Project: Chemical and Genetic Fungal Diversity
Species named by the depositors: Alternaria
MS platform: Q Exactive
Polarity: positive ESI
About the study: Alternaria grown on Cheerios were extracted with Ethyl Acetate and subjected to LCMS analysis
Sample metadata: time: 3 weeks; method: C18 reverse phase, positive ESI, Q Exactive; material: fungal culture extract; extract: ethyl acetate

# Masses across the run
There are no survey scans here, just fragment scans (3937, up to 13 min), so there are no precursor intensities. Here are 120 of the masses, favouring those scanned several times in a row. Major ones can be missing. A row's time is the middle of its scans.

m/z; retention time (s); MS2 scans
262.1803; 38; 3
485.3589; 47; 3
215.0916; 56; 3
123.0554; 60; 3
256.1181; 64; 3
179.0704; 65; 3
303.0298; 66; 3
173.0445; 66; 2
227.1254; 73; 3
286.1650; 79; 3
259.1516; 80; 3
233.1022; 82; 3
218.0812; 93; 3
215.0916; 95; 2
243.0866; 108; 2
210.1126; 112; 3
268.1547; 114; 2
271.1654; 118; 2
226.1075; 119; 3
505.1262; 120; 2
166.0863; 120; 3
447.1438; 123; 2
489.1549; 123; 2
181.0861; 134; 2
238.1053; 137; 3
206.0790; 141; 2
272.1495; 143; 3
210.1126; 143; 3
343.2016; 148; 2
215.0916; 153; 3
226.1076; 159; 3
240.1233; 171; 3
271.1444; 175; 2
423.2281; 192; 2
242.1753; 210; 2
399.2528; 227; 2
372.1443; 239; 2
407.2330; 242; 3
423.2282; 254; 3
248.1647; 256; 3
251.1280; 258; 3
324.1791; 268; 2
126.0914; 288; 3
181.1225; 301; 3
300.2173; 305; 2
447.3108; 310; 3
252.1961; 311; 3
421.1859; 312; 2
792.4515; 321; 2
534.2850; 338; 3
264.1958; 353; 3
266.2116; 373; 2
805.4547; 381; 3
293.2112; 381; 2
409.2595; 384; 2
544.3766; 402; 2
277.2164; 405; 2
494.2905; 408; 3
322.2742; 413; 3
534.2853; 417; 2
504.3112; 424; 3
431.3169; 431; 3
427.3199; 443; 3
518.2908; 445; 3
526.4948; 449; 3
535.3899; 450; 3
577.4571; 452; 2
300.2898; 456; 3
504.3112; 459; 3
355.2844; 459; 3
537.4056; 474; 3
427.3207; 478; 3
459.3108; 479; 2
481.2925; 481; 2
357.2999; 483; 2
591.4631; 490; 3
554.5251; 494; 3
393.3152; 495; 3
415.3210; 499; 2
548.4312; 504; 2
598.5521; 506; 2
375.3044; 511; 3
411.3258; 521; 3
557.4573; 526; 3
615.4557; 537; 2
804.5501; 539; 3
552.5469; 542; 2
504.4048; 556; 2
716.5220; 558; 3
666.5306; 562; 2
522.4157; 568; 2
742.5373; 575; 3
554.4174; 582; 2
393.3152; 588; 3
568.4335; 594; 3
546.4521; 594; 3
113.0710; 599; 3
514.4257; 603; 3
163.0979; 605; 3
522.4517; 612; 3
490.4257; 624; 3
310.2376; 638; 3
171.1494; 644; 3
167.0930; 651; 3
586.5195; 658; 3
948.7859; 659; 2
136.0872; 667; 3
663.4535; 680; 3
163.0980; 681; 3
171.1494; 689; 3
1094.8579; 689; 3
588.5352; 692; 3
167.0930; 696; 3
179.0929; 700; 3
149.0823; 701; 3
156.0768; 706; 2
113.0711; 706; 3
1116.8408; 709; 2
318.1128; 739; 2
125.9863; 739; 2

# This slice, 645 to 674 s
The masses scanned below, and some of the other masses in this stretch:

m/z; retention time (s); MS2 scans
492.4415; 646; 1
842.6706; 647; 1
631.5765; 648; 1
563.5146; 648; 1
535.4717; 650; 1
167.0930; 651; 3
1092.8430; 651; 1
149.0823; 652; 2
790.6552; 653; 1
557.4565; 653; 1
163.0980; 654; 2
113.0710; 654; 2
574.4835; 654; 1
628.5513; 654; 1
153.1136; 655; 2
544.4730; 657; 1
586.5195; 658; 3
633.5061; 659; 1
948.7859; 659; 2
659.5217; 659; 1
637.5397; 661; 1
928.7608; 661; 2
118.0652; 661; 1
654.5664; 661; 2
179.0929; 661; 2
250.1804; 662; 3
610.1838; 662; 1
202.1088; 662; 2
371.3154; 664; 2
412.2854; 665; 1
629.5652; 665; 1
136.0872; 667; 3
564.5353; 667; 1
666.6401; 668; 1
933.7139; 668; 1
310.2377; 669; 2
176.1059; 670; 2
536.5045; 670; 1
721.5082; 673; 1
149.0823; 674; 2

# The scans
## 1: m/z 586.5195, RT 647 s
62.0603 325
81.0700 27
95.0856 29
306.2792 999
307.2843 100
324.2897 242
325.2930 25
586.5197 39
Likely formula C38H67NO3 ([M+H]+, ion C38H68NO3+). (p = 0.92).
Candidates for C38H67NO3 [M+H]+, with the chance of each: CCCCCC=CCC=CCCCCCCCC(=O)NCCOC(=O)CCCCCCCC=CCC=CCCCCC (in silico), p=0.17 | CCCCCC=CCC=CCCCCCCCC(=O)N(CCO)C(=O)CCCCCCCC=CCC=CCCCCC, p=0.14 | something else, p=0.69
Assigned peaks: 586.5197 = C38H68NO3+ (precursor) | 324.2897 = C20H38NO2+ | 306.2792 = C20H36NO+ | 62.0603 = C2H8NO+

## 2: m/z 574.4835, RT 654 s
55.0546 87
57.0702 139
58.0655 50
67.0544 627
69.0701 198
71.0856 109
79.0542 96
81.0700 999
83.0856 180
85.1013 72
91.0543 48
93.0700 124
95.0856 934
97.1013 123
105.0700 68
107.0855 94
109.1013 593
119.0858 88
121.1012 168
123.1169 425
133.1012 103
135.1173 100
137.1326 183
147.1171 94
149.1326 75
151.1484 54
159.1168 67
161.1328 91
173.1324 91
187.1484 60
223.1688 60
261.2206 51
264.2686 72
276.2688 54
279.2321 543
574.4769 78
Composition C36H64NO4+; not identified further. (p = 0.97).
Assigned peaks: 574.4769 = C36H64NO4+ (precursor) | 279.2321 = C18H31O2+ | 276.2688 = C19H34N+ | 264.2686 = C18H34N+ | 261.2206 = C18H29O+ | 223.1688 = C14H23O2+ | 187.1484 = C14H19+ | 173.1324 = C13H17+ | 161.1328 = C12H17+ | 159.1168 = C12H15+ | 151.1484 = C11H19+ | 149.1326 = C11H17+ | 147.1171 = C11H15+ | 137.1326 = C10H17+ | 135.1173 = C10H15+ | 133.1012 = C10H13+ | 123.1169 = C9H15+ | 121.1012 = C9H13+ | 119.0858 = C9H11+ | 109.1013 = C8H13+ | 107.0855 = C8H11+ | 105.0700 = C8H9+ | 97.1013 = C7H13+ | 95.0856 = C7H11+ | 93.0700 = C7H9+ | 91.0543 = C7H7+ | 85.1013 = C6H13+ | 83.0856 = C6H11+ | 81.0700 = C6H9+ | 79.0542 = C6H7+ | 71.0856 = C5H11+ | 69.0701 = C5H9+ | 67.0544 = C5H7+ | 57.0702 = C4H9+ | 55.0546 = C4H7+

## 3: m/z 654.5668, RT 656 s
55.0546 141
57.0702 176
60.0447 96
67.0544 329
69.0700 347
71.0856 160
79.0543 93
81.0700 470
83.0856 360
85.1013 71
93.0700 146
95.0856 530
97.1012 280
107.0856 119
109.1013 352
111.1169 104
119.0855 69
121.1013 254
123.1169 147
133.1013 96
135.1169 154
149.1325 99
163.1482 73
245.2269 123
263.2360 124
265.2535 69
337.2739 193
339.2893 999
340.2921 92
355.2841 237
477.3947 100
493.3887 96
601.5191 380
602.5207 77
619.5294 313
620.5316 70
Composition C39H76NO6+; not identified further. (p = 0.96).
Assigned peaks: 619.5294 = C39H71O5+ | 601.5191 = C39H69O4+ | 355.2841 = C21H39O4+ | 339.2893 = C21H39O3+ | 337.2739 = C21H37O3+ | 265.2535 = C18H33O+ | 245.2269 = C18H29+ | 163.1482 = C12H19+ | 149.1325 = C11H17+ | 135.1169 = C10H15+ | 133.1013 = C10H13+ | 123.1169 = C9H15+ | 121.1013 = C9H13+ | 119.0855 = C9H11+ | 111.1169 = C8H15+ | 109.1013 = C8H13+ | 107.0856 = C8H11+ | 97.1012 = C7H13+ | 95.0856 = C7H11+ | 93.0700 = C7H9+ | 85.1013 = C6H13+ | 83.0856 = C6H11+ | 81.0700 = C6H9+ | 79.0543 = C6H7+ | 71.0856 = C5H11+ | 69.0700 = C5H9+ | 67.0544 = C5H7+ | 57.0702 = C4H9+ | 55.0546 = C4H7+

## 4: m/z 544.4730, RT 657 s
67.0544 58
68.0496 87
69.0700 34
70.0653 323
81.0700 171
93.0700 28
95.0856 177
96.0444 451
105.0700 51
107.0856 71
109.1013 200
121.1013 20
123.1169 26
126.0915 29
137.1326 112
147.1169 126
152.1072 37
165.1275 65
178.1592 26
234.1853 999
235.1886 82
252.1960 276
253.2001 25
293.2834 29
Tentative formulas, best first: C35H62NO3+ 0.89. The first would be C35H61NO3 as [M+H]+. Assuming C35H62NO3+: fragments: 252.1960 C15H26NO2+, 234.1853 C15H24NO+, 165.1275 C11H17O+, 147.1169 C11H15+, 137.1326 C10H17+, 109.1013 C8H13+, 107.0856 C8H11+, 105.0700 C8H9+, 96.0444 C5H6NO+, 95.0856 C7H11+, 81.0700 C6H9+, 70.0653 C4H8N+, 68.0496 C4H6N+, 67.0544 C5H7+.

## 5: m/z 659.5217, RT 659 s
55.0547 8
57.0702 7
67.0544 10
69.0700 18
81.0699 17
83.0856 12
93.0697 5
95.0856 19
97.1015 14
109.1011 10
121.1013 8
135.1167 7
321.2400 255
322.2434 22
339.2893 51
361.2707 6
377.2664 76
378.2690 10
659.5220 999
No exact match. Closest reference: DG 36:2 ([M+Na]+ 643.5272), shifted by +15.9949 (+O). So [M+Na]+ of C39H72O6. The formula is firmer than the structure.
Assigned peaks: 659.5220 = C39H72NaO6+ (precursor) | 377.2664 = C21H38NaO4+ | 361.2707 = C21H38NaO3+ | 339.2893 = C21H39O3+ | 321.2400 = C18H34NaO3+ | 135.1167 = C10H15+ | 121.1013 = C9H13+ | 109.1011 = C8H13+ | 97.1015 = C7H13+ | 95.0856 = C7H11+ | 83.0856 = C6H11+ | 81.0699 = C6H9+ | 69.0700 = C5H9+ | 67.0544 = C5H7+

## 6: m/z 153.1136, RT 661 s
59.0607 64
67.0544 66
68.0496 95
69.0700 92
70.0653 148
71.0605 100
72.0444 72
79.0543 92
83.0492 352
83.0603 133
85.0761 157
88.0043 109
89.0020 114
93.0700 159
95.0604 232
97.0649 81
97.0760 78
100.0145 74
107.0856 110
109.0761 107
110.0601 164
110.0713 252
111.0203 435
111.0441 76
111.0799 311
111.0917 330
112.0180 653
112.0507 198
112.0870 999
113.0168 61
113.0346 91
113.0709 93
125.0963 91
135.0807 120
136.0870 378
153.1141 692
Composition C7H13N4+; not identified further. (p = 0.97).
Assigned peaks: 153.1141 = C7H13N4+ (precursor) | 136.0870 = C7H10N3+ | 112.0870 = C5H10N3+ | 111.0917 = C6H11N2+ | 110.0713 = C5H8N3+ | 109.0761 = C6H9N2+ | 97.0760 = C5H9N2+ | 95.0604 = C5H7N2+ | 85.0761 = C4H9N2+ | 83.0603 = C4H7N2+ | 71.0605 = C3H7N2+ | 70.0653 = C4H8N+ | 69.0700 = C5H9+ | 68.0496 = C4H6N+ | 67.0544 = C5H7+ | 59.0607 = C2H7N2+

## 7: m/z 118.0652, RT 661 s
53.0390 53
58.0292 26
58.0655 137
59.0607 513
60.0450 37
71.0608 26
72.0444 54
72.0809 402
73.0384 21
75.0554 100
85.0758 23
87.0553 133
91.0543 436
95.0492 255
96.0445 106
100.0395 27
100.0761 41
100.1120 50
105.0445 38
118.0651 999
Ion formula probably C8H8N+.

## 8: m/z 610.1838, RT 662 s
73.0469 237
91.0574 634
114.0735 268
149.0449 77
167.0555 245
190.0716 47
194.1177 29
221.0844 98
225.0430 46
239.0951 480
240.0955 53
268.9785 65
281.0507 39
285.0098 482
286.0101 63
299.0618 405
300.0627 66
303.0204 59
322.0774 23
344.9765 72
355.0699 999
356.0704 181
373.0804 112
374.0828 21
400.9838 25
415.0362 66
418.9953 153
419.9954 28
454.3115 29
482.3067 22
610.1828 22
Likely siloxane background ion. (p = 0.95)

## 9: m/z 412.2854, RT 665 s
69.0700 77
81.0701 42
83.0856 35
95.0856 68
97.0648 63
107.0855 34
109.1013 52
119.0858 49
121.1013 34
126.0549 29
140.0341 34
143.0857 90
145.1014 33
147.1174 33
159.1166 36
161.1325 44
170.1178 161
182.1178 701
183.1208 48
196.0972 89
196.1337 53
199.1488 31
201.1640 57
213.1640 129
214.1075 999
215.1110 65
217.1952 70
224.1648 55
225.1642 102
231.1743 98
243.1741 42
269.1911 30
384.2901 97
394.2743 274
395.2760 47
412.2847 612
Composition C26H38NO3+; not identified further. (p = 0.99).
Assigned peaks: 412.2847 = C26H38NO3+ (precursor) | 394.2743 = C26H36NO2+ | 384.2901 = C25H38NO2+ | 243.1741 = C17H23O+ | 231.1743 = C16H23O+ | 225.1642 = C17H21+ | 224.1648 = C13H22NO2+ | 217.1952 = C16H25+ | 213.1640 = C16H21+ | 201.1640 = C15H21+ | 196.1337 = C11H18NO2+ | 196.0972 = C10H14NO3+ | 182.1178 = C10H16NO2+ | 170.1178 = C9H16NO2+ | 161.1325 = C12H17+ | 143.0857 = C11H11+ | 119.0858 = C9H11+ | 109.1013 = C8H13+ | 97.0648 = C6H9O+ | 95.0856 = C7H11+ | 81.0701 = C6H9+ | 69.0700 = C5H9+

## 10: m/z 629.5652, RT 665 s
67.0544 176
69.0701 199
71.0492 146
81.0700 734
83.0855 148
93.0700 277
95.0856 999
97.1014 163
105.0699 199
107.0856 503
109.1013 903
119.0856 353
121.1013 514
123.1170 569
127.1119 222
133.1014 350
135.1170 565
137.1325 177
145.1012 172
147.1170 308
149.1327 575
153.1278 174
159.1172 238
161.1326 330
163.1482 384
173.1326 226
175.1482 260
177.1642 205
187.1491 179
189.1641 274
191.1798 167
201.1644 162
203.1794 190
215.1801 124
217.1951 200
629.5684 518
Tentative formulas, best first: C45H73O+ 0.86. The first would be C45H72O as [M+H]+. Assuming C45H73O+: fragment formulas: 217.1951 C16H25+, 215.1801 C16H23+, 203.1794 C15H23+, 201.1644 C15H21+, 191.1798 C14H23+, 189.1641 C14H21+, 187.1491 C14H19+, 177.1642 C13H21+, 175.1482 C13H19+, 173.1326 C13H17+, 163.1482 C12H19+, 161.1326 C12H17+, 159.1172 C12H15+, 153.1278 C10H17O+, 149.1327 C11H17+, 147.1170 C11H15+, 145.1012 C11H13+, 137.1325 C10H17+, 135.1170 C10H15+, 133.1014 C10H13+, 127.1119 C8H15O+, 123.1170 C9H15+, 121.1013 C9H13+, 119.0856 C9H11+, 109.1013 C8H13+, 107.0856 C8H11+, 105.0699 C8H9+, 97.1014 C7H13+, 95.0856 C7H11+, 93.0700 C7H9+, 83.0855 C6H11+, 81.0700 C6H9+, 71.0492 C4H7O+, 69.0701 C5H9+, 67.0544 C5H7+.

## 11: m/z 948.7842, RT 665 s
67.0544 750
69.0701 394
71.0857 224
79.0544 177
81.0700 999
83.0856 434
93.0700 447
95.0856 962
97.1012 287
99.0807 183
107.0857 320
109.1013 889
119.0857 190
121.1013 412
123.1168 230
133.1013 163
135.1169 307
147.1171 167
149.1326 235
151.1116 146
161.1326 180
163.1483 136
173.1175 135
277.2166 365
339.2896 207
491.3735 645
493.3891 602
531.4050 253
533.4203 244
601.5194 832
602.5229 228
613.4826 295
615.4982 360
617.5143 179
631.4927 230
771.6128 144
Ion formula probably C57H106NO9+. This ion alone may not settle the call. (p = 0.66).
Assigned peaks: 631.4927 = C39H67O6+ | 617.5143 = C39H69O5+ | 615.4982 = C39H67O5+ | 601.5194 = C39H69O4+ | 533.4203 = C33H57O5+ | 531.4050 = C33H55O5+ | 493.3891 = C30H53O5+ | 491.3735 = C30H51O5+ | 339.2896 = C21H39O3+ | 277.2166 = C18H29O2+ | 173.1175 = C9H17O3+ | 163.1483 = C12H19+ | 161.1326 = C12H17+ | 151.1116 = C10H15O+ | 149.1326 = C11H17+ | 147.1171 = C11H15+ | 135.1169 = C10H15+ | 133.1013 = C10H13+ | 123.1168 = C9H15+ | 121.1013 = C9H13+ | 119.0857 = C9H11+ | 109.1013 = C8H13+ | 107.0857 = C8H11+ | 99.0807 = C6H11O+ | 97.1012 = C7H13+ | 95.0856 = C7H11+ | 93.0700 = C7H9+ | 83.0856 = C6H11+ | 81.0700 = C6H9+ | 79.0544 = C6H7+ | 71.0857 = C5H11+ | 69.0701 = C5H9+ | 67.0544 = C5H7+

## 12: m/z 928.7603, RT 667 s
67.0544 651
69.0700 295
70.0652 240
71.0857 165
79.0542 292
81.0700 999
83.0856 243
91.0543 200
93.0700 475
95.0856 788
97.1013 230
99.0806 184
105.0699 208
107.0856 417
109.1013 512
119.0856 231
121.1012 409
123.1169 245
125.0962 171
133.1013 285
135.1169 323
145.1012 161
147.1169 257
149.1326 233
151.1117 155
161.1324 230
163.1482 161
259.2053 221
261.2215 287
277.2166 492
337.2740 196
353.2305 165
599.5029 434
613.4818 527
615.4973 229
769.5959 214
Ion formula probably C57H102NO8+. (p = 0.88).
Assigned peaks: 769.5959 = C48H81O7+ | 615.4973 = C39H67O5+ | 613.4818 = C39H65O5+ | 599.5029 = C39H67O4+ | 337.2740 = C21H37O3+ | 277.2166 = C18H29O2+ | 261.2215 = C18H29O+ | 259.2053 = C18H27O+ | 163.1482 = C12H19+ | 161.1324 = C12H17+ | 151.1117 = C10H15O+ | 149.1326 = C11H17+ | 147.1169 = C11H15+ | 145.1012 = C11H13+ | 135.1169 = C10H15+ | 133.1013 = C10H13+ | 125.0962 = C8H13O+ | 123.1169 = C9H15+ | 121.1012 = C9H13+ | 119.0856 = C9H11+ | 109.1013 = C8H13+ | 107.0856 = C8H11+ | 105.0699 = C8H9+ | 99.0806 = C6H11O+ | 97.1013 = C7H13+ | 95.0856 = C7H11+ | 93.0700 = C7H9+ | 91.0543 = C7H7+ | 83.0856 = C6H11+ | 81.0700 = C6H9+ | 79.0542 = C6H7+ | 71.0857 = C5H11+ | 69.0700 = C5H9+ | 67.0544 = C5H7+

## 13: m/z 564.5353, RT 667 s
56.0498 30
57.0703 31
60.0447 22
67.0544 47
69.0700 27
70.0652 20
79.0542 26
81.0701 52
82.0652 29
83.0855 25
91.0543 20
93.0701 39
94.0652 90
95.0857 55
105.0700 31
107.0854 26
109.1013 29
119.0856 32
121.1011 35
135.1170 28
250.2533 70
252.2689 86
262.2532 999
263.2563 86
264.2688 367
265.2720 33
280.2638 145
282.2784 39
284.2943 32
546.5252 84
ceramide; Cer 36:2;O2; C36H69NO3; [M+H]+.
Assigned peaks: 546.5252 = C36H68NO2+ | 280.2638 = C18H34NO+ | 264.2688 = C18H34N+ | 262.2532 = C18H32N+ | 252.2689 = C17H34N+ | 250.2533 = C17H32N+ | 95.0857 = C7H11+ | 94.0652 = C6H8N+ | 81.0701 = C6H9+ | 67.0544 = C5H7+

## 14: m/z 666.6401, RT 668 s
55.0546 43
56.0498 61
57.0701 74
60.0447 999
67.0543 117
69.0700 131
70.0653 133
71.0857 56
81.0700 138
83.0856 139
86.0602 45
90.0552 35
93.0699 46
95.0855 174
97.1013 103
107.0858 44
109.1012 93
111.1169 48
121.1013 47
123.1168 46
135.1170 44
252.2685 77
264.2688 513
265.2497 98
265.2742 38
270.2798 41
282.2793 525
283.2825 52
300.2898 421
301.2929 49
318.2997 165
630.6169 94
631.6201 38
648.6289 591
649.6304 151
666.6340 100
Tentatively the lipid Cer 42:1;O3 (C42H83NO4, [M+H]+). (p = 0.53).
Assigned peaks: 666.6340 = C42H84NO4+ (precursor) | 648.6289 = C42H82NO3+ | 630.6169 = C42H80NO2+ | 318.2997 = C18H40NO3+ | 300.2898 = C18H38NO2+ | 282.2793 = C18H36NO+ | 270.2798 = C17H36NO+ | 264.2688 = C18H34N+ | 252.2685 = C17H34N+ | 135.1170 = C10H15+ | 123.1168 = C9H15+ | 121.1013 = C9H13+ | 111.1169 = C8H15+ | 109.1012 = C8H13+ | 107.0858 = C8H11+ | 97.1013 = C7H13+ | 95.0855 = C7H11+ | 93.0699 = C7H9+ | 86.0602 = C4H8NO+ | 83.0856 = C6H11+ | 81.0700 = C6H9+ | 71.0857 = C5H11+ | 70.0653 = C4H8N+ | 69.0700 = C5H9+ | 67.0543 = C5H7+ | 60.0447 = C2H6NO+ | 57.0701 = C4H9+ | 56.0498 = C3H6N+ | 55.0546 = C4H7+

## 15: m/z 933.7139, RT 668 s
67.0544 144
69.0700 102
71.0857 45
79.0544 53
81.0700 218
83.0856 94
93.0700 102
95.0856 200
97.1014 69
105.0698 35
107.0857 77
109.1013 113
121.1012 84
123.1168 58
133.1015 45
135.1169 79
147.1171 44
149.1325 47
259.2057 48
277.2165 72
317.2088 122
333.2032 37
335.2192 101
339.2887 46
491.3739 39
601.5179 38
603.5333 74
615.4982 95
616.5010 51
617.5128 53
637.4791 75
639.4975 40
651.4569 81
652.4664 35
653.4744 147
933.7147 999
Ion formula probably C57H98NaO8+.
Assigned peaks: 933.7147 = C57H98NaO8+ (precursor) | 653.4744 = C39H66NaO6+ | 652.4664 = C39H65NaO6+• | 637.4791 = C39H66NaO5+ | 491.3739 = C30H51O5+ | 339.2887 = C21H39O3+ | 335.2192 = C18H32NaO4+ | 333.2032 = C18H30NaO4+ | 317.2088 = C18H30NaO3+ | 277.2165 = C18H29O2+ | 259.2057 = C18H27O+ | 149.1325 = C11H17+ | 147.1171 = C11H15+ | 135.1169 = C10H15+ | 133.1015 = C10H13+ | 123.1168 = C9H15+ | 121.1012 = C9H13+ | 109.1013 = C8H13+ | 107.0857 = C8H11+ | 105.0698 = C8H9+ | 97.1014 = C7H13+ | 95.0856 = C7H11+ | 93.0700 = C7H9+ | 83.0856 = C6H11+ | 81.0700 = C6H9+ | 79.0544 = C6H7+ | 71.0857 = C5H11+ | 69.0700 = C5H9+ | 67.0544 = C5H7+

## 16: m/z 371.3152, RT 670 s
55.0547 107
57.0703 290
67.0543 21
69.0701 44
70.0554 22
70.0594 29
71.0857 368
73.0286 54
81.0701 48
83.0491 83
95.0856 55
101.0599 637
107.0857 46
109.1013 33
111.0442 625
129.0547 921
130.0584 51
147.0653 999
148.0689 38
[M+H]+ of C22H42O4. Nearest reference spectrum Di(2-ethylhexyl) adipate, CCCCC(CC)COC(=O)CCCCC(=O)OCC(CC)CCCC; the fit is partial, so an isomer is as likely.
Assigned peaks: 147.0653 = C6H11O4+ | 129.0547 = C6H9O3+ | 111.0442 = C6H7O2+ | 101.0599 = C5H9O2+ | 83.0491 = C5H7O+ | 71.0857 = C5H11+ | 57.0703 = C4H9+ | 55.0547 = C4H7+

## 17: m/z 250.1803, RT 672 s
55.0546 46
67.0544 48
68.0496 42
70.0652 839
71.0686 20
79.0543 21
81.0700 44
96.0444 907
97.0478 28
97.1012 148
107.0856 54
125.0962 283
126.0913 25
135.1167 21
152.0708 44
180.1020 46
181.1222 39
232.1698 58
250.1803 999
[M+H]+ of C15H23NO2; best candidate, uncertain: 1-(2,3-dihydro-1H-pyrrol-1-yl)-2-methyldec-8-ene-1,3-dione, CC=CCCCCC(=O)C(C)C(=O)N1C=CCC1. (p = 0.51).
Candidates for C15H23NO2 [M+H]+, with the chance of each: 1-(2,3-dihydro-1H-pyrrol-1-yl)-2-methyldec-8-ene-1,3-dione, CC=CCCCCC(=O)C(C)C(=O)N1C=CCC1, p=0.51 | something else, p=0.49
Assigned peaks: 250.1803 = C15H24NO2+ (precursor) | 232.1698 = C15H22NO+ | 181.1222 = C11H17O2+ | 180.1020 = C10H14NO2+ | 152.0708 = C8H10NO2+ | 125.0962 = C8H13O+ | 107.0856 = C8H11+ | 97.1012 = C7H13+ | 96.0444 = C5H6NO+ | 81.0700 = C6H9+ | 70.0652 = C4H8N+ | 68.0496 = C4H6N+ | 67.0544 = C5H7+ | 55.0546 = C4H7+

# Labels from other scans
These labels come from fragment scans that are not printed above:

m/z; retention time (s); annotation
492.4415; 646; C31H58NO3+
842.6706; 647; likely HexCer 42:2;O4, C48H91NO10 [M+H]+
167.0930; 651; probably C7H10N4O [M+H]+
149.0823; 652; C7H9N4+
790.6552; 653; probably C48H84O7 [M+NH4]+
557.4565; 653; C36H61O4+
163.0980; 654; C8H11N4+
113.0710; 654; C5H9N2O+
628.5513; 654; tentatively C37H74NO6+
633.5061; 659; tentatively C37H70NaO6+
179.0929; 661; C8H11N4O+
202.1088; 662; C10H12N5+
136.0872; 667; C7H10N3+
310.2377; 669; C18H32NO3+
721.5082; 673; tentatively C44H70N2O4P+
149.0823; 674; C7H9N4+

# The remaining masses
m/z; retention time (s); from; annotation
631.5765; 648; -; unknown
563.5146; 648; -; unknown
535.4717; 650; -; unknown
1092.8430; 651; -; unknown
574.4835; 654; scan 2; C36H64NO4+
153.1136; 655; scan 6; C7H13N4+
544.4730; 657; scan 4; unknown
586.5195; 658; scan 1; probably C38H67NO3 [M+H]+
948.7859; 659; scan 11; tentatively C57H106NO9+
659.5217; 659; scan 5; probably C39H72O6 [M+Na]+
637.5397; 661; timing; probably [M+H]+ of the molecule that gives 659.5217 (C39H72O6)
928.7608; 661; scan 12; tentatively C57H102NO8+
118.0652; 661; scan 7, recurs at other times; tentatively C8H8N+ (perhaps background, or a peak's tail)
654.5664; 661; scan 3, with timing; probably [M+NH4]+ of the molecule that gives 659.5217 (C39H72O6)
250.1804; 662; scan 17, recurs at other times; tentatively 1-(2,3-dihydro-1H-pyrrol-1-yl)-2-methyldec-8-ene-1,3-dione, C15H23NO2 [M+H]+ (perhaps background, or a peak's tail)
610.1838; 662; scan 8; probably a siloxane background ion
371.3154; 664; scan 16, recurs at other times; tentatively Di(2-ethylhexyl) adipate or an isomer, C22H42O4 [M+H]+, usually a lab contaminant (perhaps background, or a peak's tail)
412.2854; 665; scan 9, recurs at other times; C26H38NO3+ (perhaps background, or a peak's tail)
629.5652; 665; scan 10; unknown
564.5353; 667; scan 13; Cer 36:2;O2, C36H69NO3 [M+H]+
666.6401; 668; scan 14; tentatively Cer 42:1;O3, C42H83NO4 [M+H]+
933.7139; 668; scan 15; tentatively C57H98NaO8+
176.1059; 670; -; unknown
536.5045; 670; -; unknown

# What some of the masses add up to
- At 659 s, 3 masses probably come from one molecule, C39H72O6: 659.5217 [M+Na]+, 637.5397 [M+H]+ and 654.5664 [M+NH4]+.